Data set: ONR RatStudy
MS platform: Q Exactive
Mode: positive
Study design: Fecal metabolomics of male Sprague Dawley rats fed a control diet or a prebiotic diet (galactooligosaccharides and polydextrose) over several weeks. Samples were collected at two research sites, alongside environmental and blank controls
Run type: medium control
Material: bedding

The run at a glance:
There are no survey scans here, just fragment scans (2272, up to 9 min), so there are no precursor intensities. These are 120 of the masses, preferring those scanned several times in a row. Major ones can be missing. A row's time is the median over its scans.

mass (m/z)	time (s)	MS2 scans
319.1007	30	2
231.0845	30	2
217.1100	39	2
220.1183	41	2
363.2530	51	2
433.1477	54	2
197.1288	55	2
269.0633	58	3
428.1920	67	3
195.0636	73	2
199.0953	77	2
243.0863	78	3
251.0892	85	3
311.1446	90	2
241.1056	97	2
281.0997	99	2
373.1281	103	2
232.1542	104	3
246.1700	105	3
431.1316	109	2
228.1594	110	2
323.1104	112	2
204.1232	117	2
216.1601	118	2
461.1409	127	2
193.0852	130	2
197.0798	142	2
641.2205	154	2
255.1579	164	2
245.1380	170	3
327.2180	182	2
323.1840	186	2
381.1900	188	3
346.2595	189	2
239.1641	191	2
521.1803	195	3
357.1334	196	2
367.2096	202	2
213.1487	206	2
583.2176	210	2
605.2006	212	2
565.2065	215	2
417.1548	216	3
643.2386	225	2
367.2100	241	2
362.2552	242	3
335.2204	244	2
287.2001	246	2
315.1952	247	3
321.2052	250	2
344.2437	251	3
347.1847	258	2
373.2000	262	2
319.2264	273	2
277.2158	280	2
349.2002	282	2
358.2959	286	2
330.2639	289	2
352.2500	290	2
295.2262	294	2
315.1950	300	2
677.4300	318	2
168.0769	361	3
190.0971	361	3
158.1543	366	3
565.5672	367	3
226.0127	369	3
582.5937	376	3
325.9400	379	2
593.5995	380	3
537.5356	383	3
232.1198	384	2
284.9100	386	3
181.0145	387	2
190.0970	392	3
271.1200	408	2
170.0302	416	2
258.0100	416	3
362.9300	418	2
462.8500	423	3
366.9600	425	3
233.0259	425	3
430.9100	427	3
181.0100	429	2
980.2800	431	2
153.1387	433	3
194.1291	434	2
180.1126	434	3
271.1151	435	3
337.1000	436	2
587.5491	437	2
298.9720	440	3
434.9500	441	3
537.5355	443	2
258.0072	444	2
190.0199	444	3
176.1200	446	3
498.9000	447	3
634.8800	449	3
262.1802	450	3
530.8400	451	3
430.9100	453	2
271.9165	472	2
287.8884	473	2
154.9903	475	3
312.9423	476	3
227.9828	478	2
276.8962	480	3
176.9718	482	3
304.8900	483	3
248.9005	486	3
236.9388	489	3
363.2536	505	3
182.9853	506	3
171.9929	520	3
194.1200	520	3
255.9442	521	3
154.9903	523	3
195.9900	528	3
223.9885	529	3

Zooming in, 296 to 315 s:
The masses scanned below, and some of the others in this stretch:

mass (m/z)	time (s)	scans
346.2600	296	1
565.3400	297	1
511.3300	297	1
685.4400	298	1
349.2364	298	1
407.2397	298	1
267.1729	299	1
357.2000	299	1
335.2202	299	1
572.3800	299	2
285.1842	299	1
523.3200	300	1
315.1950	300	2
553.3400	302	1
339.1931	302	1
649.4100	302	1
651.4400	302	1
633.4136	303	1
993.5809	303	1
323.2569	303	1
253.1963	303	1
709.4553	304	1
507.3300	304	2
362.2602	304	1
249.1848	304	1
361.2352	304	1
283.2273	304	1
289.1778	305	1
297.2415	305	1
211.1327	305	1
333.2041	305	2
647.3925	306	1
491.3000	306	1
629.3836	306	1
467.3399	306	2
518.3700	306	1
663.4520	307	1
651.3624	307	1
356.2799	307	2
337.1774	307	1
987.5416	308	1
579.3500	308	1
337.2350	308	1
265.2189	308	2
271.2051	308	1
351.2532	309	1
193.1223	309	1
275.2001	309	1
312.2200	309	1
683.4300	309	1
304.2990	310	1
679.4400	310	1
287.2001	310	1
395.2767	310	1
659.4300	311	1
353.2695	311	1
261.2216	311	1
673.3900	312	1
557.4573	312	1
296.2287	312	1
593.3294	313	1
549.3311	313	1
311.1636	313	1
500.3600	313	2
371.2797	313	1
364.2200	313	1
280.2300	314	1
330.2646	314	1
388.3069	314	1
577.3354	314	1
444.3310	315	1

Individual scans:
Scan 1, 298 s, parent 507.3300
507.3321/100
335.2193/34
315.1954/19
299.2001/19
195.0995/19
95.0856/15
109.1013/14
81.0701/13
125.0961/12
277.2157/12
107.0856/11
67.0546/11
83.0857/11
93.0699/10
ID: Small ions: 109.1013 C8H13+, 107.0856 C8H11+, 95.0856 C7H11+, 93.0699 C7H9+, 83.0857 C6H11+, 81.0701 C6H9+, 67.0546 C5H7+. Formula: undetermined. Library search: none.

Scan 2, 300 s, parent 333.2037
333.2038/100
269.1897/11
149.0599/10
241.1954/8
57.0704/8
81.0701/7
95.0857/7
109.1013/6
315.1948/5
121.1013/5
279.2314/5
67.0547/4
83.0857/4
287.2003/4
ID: Tentative composition C20H29O4+. This scan alone may not settle the call. Estimated probability 0.82.
Peaks:
333.2038 = C20H29O4+ precursor
315.1948 = C20H27O3+
287.2003 = C19H27O2+
269.1897 = C19H25O+
241.1954 = C18H25+
149.0599 = C9H9O2+
121.1013 = C9H13+
109.1013 = C8H13+
95.0857 = C7H11+
83.0857 = C6H11+
81.0701 = C6H9+
67.0547 = C5H7+
57.0704 = C4H9+

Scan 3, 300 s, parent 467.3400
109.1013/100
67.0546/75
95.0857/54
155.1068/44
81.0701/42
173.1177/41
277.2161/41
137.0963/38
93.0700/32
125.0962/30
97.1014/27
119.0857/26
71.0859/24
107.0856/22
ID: Tentative composition C27H47O6+. Estimated probability 0.60.
Peaks:
277.2161 = C18H29O2+
173.1177 = C9H17O3+
155.1068 = C9H15O2+
137.0963 = C9H13O+
125.0962 = C8H13O+
119.0857 = C9H11+
109.1013 = C8H13+
107.0856 = C8H11+
97.1014 = C7H13+
95.0857 = C7H11+
93.0700 = C7H9+
81.0701 = C6H9+
71.0859 = C5H11+
67.0546 = C5H7+

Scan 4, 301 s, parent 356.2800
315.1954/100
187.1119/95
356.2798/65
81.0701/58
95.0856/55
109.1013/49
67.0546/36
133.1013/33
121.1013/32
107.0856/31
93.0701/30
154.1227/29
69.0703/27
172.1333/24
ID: Tentative composition C20H38NO4+. Estimated probability 0.53.
Peaks:
356.2798 = C20H38NO4+ precursor
187.1119 = C13H15O+
172.1333 = C9H18NO2+
154.1227 = C9H16NO+
133.1013 = C10H13+
121.1013 = C9H13+
109.1013 = C8H13+
107.0856 = C8H11+
95.0856 = C7H11+
93.0701 = C7H9+
81.0701 = C6H9+
69.0703 = C5H9+
67.0546 = C5H7+

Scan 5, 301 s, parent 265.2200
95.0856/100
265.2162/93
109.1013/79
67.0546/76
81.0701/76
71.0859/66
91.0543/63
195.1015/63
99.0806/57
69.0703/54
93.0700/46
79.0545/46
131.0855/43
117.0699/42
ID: Formula: undetermined. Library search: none.

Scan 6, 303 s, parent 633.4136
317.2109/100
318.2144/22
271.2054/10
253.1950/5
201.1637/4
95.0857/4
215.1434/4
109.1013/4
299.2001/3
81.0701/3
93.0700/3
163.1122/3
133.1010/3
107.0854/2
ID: Tentative composition C40H57O6+. Estimated probability 0.57.
Peaks:
317.2109 = C20H29O3+
271.2054 = C19H27O+
253.1950 = C19H25+
201.1637 = C15H21+
95.0857 = C7H11+

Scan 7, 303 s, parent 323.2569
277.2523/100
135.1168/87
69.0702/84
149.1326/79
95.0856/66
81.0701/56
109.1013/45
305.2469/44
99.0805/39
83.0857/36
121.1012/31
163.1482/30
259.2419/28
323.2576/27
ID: C20H35O3+; most likely C20H34O3 as [M+H]+. No structure assigned. Estimated probability 0.87. Likely class: Prenol lipids.
Peaks:
323.2576 = C20H35O3+ precursor
305.2469 = C20H33O2+
277.2523 = C19H33O+
259.2419 = C19H31+
163.1482 = C12H19+
149.1326 = C11H17+
135.1168 = C10H15+
121.1012 = C9H13+
109.1013 = C8H13+
99.0805 = C6H11O+
95.0856 = C7H11+
83.0857 = C6H11+
81.0701 = C6H9+
69.0702 = C5H9+
Possible structures for C20H34O3 [M+H]+ (probability):
13% Imbricatolic Acid, C=C1CCC2C(C)(C(=O)O)CCCC2(C)C1CCC(C)CCO
87% other

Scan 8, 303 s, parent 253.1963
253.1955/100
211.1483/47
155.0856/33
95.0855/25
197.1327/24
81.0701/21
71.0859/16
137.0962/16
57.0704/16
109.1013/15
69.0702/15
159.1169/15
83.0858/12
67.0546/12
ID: The ion is C19H25+. Estimated probability 1.00.
Peaks:
253.1955 = C19H25+ precursor
211.1483 = C16H19+
197.1327 = C15H17+
159.1169 = C12H15+
155.0856 = C12H11+
109.1013 = C8H13+
95.0855 = C7H11+
83.0858 = C6H11+
81.0701 = C6H9+
71.0859 = C5H11+
69.0702 = C5H9+
67.0546 = C5H7+
57.0704 = C4H9+

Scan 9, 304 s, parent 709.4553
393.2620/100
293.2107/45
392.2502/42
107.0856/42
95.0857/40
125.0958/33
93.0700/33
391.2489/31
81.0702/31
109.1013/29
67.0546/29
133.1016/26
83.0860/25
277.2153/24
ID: Small ions: 133.1016 C10H13+, 109.1013 C8H13+, 107.0856 C8H11+, 95.0857 C7H11+, 93.0700 C7H9+, 83.0860 C6H11+, 81.0702 C6H9+, 67.0546 C5H7+. Formula: undetermined. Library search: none.

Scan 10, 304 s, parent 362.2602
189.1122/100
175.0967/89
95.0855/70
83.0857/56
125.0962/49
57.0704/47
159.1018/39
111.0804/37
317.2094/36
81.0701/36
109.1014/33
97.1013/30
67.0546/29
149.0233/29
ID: Small ions: 109.1014 C8H13+, 97.1013 C7H13+, 95.0855 C7H11+, 83.0857 C6H11+, 81.0701 C6H9+, 67.0546 C5H7+, 57.0704 C4H9+. Formula: undetermined. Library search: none.

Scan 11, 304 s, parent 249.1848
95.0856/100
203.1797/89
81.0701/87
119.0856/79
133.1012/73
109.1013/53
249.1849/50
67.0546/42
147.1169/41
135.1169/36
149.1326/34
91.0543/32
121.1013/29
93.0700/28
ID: The ion is C16H25O2+. Estimated probability 1.00.
Peaks:
249.1849 = C16H25O2+ precursor
203.1797 = C15H23+
149.1326 = C11H17+
147.1169 = C11H15+
135.1169 = C10H15+
133.1012 = C10H13+
121.1013 = C9H13+
119.0856 = C9H11+
109.1013 = C8H13+
95.0856 = C7H11+
93.0700 = C7H9+
91.0543 = C7H7+
81.0701 = C6H9+
67.0546 = C5H7+

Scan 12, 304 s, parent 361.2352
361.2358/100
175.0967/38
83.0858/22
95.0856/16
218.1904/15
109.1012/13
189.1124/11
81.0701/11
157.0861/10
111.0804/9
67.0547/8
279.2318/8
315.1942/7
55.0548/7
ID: C20H34NaO4+; most likely C20H34O4 as [M+Na]+. No structure assigned. Estimated probability 0.80.
Peaks:
361.2358 = C20H34NaO4+ precursor
315.1942 = C18H28NaO3+
279.2318 = C18H31O2+
189.1124 = C9H17O4+
175.0967 = C8H15O4+
157.0861 = C8H13O3+
111.0804 = C7H11O+
109.1012 = C8H13+
95.0856 = C7H11+
83.0858 = C6H11+
81.0701 = C6H9+
67.0547 = C5H7+
55.0548 = C4H7+

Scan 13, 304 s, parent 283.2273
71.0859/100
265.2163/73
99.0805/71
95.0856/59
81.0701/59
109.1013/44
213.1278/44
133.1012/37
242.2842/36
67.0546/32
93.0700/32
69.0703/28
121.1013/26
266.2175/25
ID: The ion is C17H31O3+. Estimated probability 0.98.
Peaks:
265.2163 = C17H29O2+
133.1012 = C10H13+
121.1013 = C9H13+
109.1013 = C8H13+
99.0805 = C6H11O+
95.0856 = C7H11+
93.0700 = C7H9+
81.0701 = C6H9+
71.0859 = C5H11+
69.0703 = C5H9+
67.0546 = C5H7+

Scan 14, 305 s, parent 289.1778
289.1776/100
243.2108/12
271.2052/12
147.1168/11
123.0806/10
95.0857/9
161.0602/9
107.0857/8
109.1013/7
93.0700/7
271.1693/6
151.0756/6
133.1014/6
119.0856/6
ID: Small ions: 147.1168 C11H15+, 133.1014 C10H13+, 119.0856 C9H11+, 109.1013 C8H13+, 107.0857 C8H11+, 95.0857 C7H11+, 93.0700 C7H9+. Formula: undetermined. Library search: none.

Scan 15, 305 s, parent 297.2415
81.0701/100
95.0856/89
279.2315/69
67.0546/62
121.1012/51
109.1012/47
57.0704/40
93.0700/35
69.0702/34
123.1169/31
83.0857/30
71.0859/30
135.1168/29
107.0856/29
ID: The ion is C18H33O3+. Estimated probability 1.00.
Peaks:
279.2315 = C18H31O2+
135.1168 = C10H15+
123.1169 = C9H15+
121.1012 = C9H13+
109.1012 = C8H13+
107.0856 = C8H11+
95.0856 = C7H11+
93.0700 = C7H9+
83.0857 = C6H11+
81.0701 = C6H9+
71.0859 = C5H11+
69.0702 = C5H9+
67.0546 = C5H7+
57.0704 = C4H9+

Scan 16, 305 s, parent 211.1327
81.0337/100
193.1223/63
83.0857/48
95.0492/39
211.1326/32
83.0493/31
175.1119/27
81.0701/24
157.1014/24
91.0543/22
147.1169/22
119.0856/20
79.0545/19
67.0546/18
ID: The ion is C12H19O3+. Estimated probability 1.00.
Peaks:
211.1326 = C12H19O3+ precursor
193.1223 = C12H17O2+
175.1119 = C12H15O+
157.1014 = C12H13+
147.1169 = C11H15+
119.0856 = C9H11+
95.0492 = C6H7O+
91.0543 = C7H7+
83.0857 = C6H11+
83.0493 = C5H7O+
81.0701 = C6H9+
81.0337 = C5H5O+
79.0545 = C6H7+
67.0546 = C5H7+

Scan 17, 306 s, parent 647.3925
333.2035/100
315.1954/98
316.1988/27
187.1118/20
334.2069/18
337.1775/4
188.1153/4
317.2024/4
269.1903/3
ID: Tentative composition C40H55O7+. This ion alone may not settle the call.

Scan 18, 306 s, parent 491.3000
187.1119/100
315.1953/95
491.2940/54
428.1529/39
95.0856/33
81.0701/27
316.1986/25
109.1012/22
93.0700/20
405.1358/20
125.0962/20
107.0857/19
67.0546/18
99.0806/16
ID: Small ions: 109.1012 C8H13+, 107.0857 C8H11+, 95.0856 C7H11+, 93.0700 C7H9+, 81.0701 C6H9+, 67.0546 C5H7+. Formula: undetermined. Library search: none.

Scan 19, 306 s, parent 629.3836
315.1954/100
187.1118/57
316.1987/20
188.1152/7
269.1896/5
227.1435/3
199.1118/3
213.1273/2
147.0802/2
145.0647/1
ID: The ion is C40H53O6+. Estimated probability 0.96. Likely class: Prenol lipids.
Peaks:
315.1954 = C20H27O3+
269.1896 = C19H25O+
187.1118 = C13H15O+

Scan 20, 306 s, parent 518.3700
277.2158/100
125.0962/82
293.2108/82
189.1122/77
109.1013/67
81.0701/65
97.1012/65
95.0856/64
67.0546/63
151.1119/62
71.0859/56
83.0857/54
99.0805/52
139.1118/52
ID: Small ions: 109.1013 C8H13+, 97.1012 C7H13+, 95.0856 C7H11+, 83.0857 C6H11+, 81.0701 C6H9+, 71.0859 C5H11+, 67.0546 C5H7+. Ranked ion formulas (unconfirmed): C27H52NO8+ 0.28. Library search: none.

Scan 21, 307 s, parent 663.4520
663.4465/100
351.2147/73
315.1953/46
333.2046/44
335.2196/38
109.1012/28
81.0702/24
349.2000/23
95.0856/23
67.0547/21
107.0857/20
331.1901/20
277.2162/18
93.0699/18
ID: Small ions: 109.1012 C8H13+, 107.0857 C8H11+, 95.0856 C7H11+, 93.0699 C7H9+, 81.0702 C6H9+, 67.0547 C5H7+. Formula: undetermined. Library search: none.

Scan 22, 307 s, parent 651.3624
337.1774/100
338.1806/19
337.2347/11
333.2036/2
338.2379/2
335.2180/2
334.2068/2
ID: The ion is C40H52NaO6+. Estimated probability 0.98. Likely class: Prenol lipids.
Peaks:
337.2347 = C18H34NaO4+
337.1774 = C20H26NaO3+

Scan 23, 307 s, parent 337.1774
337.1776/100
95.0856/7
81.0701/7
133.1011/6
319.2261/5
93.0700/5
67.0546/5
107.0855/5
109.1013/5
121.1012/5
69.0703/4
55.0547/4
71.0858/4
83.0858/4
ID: The ion is C20H26NaO3+. This scan alone may not settle the call. Estimated probability 0.93.
Peaks:
337.1776 = C20H26NaO3+ precursor
133.1011 = C10H13+
121.1012 = C9H13+
109.1013 = C8H13+
107.0855 = C8H11+
95.0856 = C7H11+
93.0700 = C7H9+
83.0858 = C6H11+
81.0701 = C6H9+
71.0858 = C5H11+
69.0703 = C5H9+
67.0546 = C5H7+
55.0547 = C4H7+

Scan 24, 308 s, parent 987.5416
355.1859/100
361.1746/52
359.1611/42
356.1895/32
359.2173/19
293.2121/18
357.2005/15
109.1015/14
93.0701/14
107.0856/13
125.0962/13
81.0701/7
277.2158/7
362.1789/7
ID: Small ions: 109.1015 C8H13+, 107.0856 C8H11+, 93.0701 C7H9+, 81.0701 C6H9+. Formula: undetermined. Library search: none.

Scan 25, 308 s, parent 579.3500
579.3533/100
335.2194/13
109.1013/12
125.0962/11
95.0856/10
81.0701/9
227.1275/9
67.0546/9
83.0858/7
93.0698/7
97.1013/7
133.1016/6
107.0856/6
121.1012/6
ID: Small ions: 133.1016 C10H13+, 121.1012 C9H13+, 109.1013 C8H13+, 107.0856 C8H11+, 97.1013 C7H13+, 95.0856 C7H11+, 93.0698 C7H9+, 83.0858 C6H11+, 81.0701 C6H9+, 67.0546 C5H7+. Ranked ion formulas (unconfirmed): C30H52NaO9+ 0.14. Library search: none.

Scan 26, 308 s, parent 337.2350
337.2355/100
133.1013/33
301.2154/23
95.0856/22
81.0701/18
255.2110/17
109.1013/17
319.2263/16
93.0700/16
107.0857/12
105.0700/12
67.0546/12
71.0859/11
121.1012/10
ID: The ion is C20H33O4+. Estimated probability 1.00.
Peaks:
337.2355 = C20H33O4+ precursor
319.2263 = C20H31O3+
301.2154 = C20H29O2+
255.2110 = C19H27+
133.1013 = C10H13+
121.1012 = C9H13+
109.1013 = C8H13+
107.0857 = C8H11+
105.0700 = C8H9+
95.0856 = C7H11+
93.0700 = C7H9+
81.0701 = C6H9+
71.0859 = C5H11+
67.0546 = C5H7+

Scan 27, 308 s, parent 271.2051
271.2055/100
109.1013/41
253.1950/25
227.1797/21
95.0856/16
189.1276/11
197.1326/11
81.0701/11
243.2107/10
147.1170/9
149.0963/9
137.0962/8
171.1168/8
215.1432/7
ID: The ion is C19H27O+. Estimated probability 1.00.
Peaks:
271.2055 = C19H27O+ precursor
253.1950 = C19H25+
243.2107 = C18H27+
227.1797 = C17H23+
215.1432 = C15H19O+
197.1326 = C15H17+
189.1276 = C13H17O+
171.1168 = C13H15+
149.0963 = C10H13O+
147.1170 = C11H15+
137.0962 = C9H13O+
109.1013 = C8H13+
95.0856 = C7H11+
81.0701 = C6H9+

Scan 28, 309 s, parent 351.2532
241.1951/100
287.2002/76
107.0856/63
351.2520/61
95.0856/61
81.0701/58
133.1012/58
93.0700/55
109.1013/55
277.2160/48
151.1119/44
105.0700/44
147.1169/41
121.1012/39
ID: C21H35O4+; most likely C21H34O4 as [M+H]+. No structure assigned. Estimated probability 0.95.
Peaks:
351.2520 = C21H35O4+ precursor
287.2002 = C19H27O2+
277.2160 = C18H29O2+
241.1951 = C18H25+
151.1119 = C10H15O+
147.1169 = C11H15+
133.1012 = C10H13+
121.1012 = C9H13+
109.1013 = C8H13+
107.0856 = C8H11+
105.0700 = C8H9+
95.0856 = C7H11+
93.0700 = C7H9+
81.0701 = C6H9+

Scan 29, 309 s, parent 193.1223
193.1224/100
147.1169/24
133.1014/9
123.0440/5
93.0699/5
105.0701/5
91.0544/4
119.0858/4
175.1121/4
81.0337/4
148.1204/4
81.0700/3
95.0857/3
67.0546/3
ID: The ion is C12H17O2+. Estimated probability 1.00.
Peaks:
193.1224 = C12H17O2+ precursor
175.1121 = C12H15O+
147.1169 = C11H15+
133.1014 = C10H13+
123.0440 = C7H7O2+
119.0858 = C9H11+
105.0701 = C8H9+
95.0857 = C7H11+
93.0699 = C7H9+
91.0544 = C7H7+
81.0700 = C6H9+
81.0337 = C5H5O+
67.0546 = C5H7+

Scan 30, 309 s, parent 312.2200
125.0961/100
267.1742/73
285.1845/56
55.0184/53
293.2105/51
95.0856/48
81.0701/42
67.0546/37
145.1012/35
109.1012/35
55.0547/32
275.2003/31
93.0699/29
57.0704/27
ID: Small ions: 109.1012 C8H13+, 95.0856 C7H11+, 93.0699 C7H9+, 81.0701 C6H9+, 67.0546 C5H7+, 57.0704 C4H9+, 55.0547 C4H7+, 55.0184 C3H3O+. Formula: undetermined. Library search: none.

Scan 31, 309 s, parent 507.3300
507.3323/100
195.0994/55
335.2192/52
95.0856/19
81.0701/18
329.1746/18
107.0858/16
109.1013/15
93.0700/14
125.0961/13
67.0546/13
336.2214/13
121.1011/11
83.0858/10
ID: Small ions: 121.1011 C9H13+, 109.1013 C8H13+, 107.0858 C8H11+, 95.0856 C7H11+, 93.0700 C7H9+, 83.0858 C6H11+, 81.0701 C6H9+, 67.0546 C5H7+. Formula: undetermined. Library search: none.

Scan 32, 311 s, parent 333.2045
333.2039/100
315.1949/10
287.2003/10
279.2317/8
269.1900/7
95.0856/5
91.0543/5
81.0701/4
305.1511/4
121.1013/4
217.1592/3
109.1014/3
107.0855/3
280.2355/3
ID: Tentative composition C20H29O4+. Estimated probability 0.85.
Peaks:
333.2039 = C20H29O4+ precursor
315.1949 = C20H27O3+
287.2003 = C19H27O2+
269.1900 = C19H25O+
217.1592 = C15H21O+
121.1013 = C9H13+
109.1014 = C8H13+
107.0855 = C8H11+
95.0856 = C7H11+
91.0543 = C7H7+
81.0701 = C6H9+

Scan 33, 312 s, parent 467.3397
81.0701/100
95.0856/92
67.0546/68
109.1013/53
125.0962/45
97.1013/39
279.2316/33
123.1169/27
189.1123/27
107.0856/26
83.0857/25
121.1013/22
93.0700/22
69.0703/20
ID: The ion is C27H47O6+. Estimated probability 0.97. Likely class: Fatty Acyls.
Peaks:
279.2316 = C18H31O2+
189.1123 = C9H17O4+
125.0962 = C8H13O+
123.1169 = C9H15+
121.1013 = C9H13+
109.1013 = C8H13+
107.0856 = C8H11+
97.1013 = C7H13+
95.0856 = C7H11+
93.0700 = C7H9+
83.0857 = C6H11+
81.0701 = C6H9+
69.0703 = C5H9+
67.0546 = C5H7+

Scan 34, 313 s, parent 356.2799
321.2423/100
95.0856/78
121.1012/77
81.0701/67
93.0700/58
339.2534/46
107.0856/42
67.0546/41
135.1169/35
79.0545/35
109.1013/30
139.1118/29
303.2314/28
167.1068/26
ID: Elutes with scan 12, and together they fit one molecule, C20H34O4, as [M+Na]+ there and [M+NH4]+ here. The ion is then C20H38NO4+.
Peaks:
339.2534 = C20H35O4+
321.2423 = C20H33O3+
303.2314 = C20H31O2+
167.1068 = C10H15O2+
139.1118 = C9H15O+
135.1169 = C10H15+
121.1012 = C9H13+
109.1013 = C8H13+
107.0856 = C8H11+
95.0856 = C7H11+
93.0700 = C7H9+
81.0701 = C6H9+
79.0545 = C6H7+
67.0546 = C5H7+

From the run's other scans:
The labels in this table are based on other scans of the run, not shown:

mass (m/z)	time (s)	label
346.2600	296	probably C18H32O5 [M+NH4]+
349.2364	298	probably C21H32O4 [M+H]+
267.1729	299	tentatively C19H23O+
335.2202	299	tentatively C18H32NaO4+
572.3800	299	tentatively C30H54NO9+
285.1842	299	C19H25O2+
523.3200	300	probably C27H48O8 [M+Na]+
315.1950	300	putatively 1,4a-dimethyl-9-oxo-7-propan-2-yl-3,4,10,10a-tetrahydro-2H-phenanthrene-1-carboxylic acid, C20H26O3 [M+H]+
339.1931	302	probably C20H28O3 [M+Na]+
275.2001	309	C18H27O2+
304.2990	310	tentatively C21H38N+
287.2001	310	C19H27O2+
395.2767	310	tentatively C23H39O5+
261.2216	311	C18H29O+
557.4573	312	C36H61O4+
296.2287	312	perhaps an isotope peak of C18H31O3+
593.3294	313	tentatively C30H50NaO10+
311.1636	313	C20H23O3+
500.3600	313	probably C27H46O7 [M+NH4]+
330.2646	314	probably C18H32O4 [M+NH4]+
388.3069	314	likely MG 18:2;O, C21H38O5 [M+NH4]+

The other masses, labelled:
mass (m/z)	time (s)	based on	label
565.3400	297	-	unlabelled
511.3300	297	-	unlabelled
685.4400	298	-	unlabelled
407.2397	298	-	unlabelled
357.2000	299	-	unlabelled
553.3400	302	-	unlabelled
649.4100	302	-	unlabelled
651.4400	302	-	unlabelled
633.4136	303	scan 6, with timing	probably [2M+H]+ of the molecule that gives 339.1931 (C20H28O3)
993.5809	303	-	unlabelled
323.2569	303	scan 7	probably C20H34O3 [M+H]+
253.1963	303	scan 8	C19H25+
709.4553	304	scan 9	unlabelled
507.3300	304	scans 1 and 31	unlabelled
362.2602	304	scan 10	unlabelled
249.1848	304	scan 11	C16H25O2+
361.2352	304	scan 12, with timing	probably [M+Na]+ of the molecule that gives 356.2799 (C20H34O4)
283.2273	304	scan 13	C17H31O3+
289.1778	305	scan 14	unlabelled
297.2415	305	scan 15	C18H33O3+
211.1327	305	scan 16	C12H19O3+
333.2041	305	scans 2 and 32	tentatively C20H29O4+
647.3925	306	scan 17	tentatively C40H55O7+
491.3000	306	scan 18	unlabelled
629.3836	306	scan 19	C40H53O6+
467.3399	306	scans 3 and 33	tentatively C27H47O6+
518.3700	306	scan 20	unlabelled
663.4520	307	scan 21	unlabelled
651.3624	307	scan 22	C40H52NaO6+
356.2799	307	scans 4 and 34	probably C20H34O4 [M+NH4]+
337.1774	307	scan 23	probably C20H26NaO3+
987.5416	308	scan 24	unlabelled
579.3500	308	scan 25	unlabelled
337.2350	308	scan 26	C20H33O4+
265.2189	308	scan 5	unlabelled
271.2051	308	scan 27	C19H27O+
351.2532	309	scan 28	probably C21H34O4 [M+H]+
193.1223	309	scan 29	C12H17O2+
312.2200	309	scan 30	unlabelled
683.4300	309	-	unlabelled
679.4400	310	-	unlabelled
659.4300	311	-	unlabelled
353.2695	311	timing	probably [M+H-H2O]+ of the molecule that gives 388.3069 (likely MG 18:2;O)
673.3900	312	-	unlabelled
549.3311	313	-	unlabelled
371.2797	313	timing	probably [M+H]+ of the molecule that gives 388.3069 (likely MG 18:2;O)
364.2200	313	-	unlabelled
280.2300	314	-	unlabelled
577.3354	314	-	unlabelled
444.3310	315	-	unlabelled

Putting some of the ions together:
- At 302 s, 2 masses probably come from one molecule, C20H28O3: 339.1931 [M+Na]+ and 633.4136 [2M+H]+.
- At 307 s, 2 masses probably come from one molecule, C20H34O4: 356.2799 [M+NH4]+ and 361.2352 [M+Na]+.
- At 314 s, 3 masses probably come from one molecule, likely MG 18:2;O (C21H38O5): 388.3069 [M+NH4]+, 371.2797 [M+H]+ and 353.2695 [M+H-H2O]+.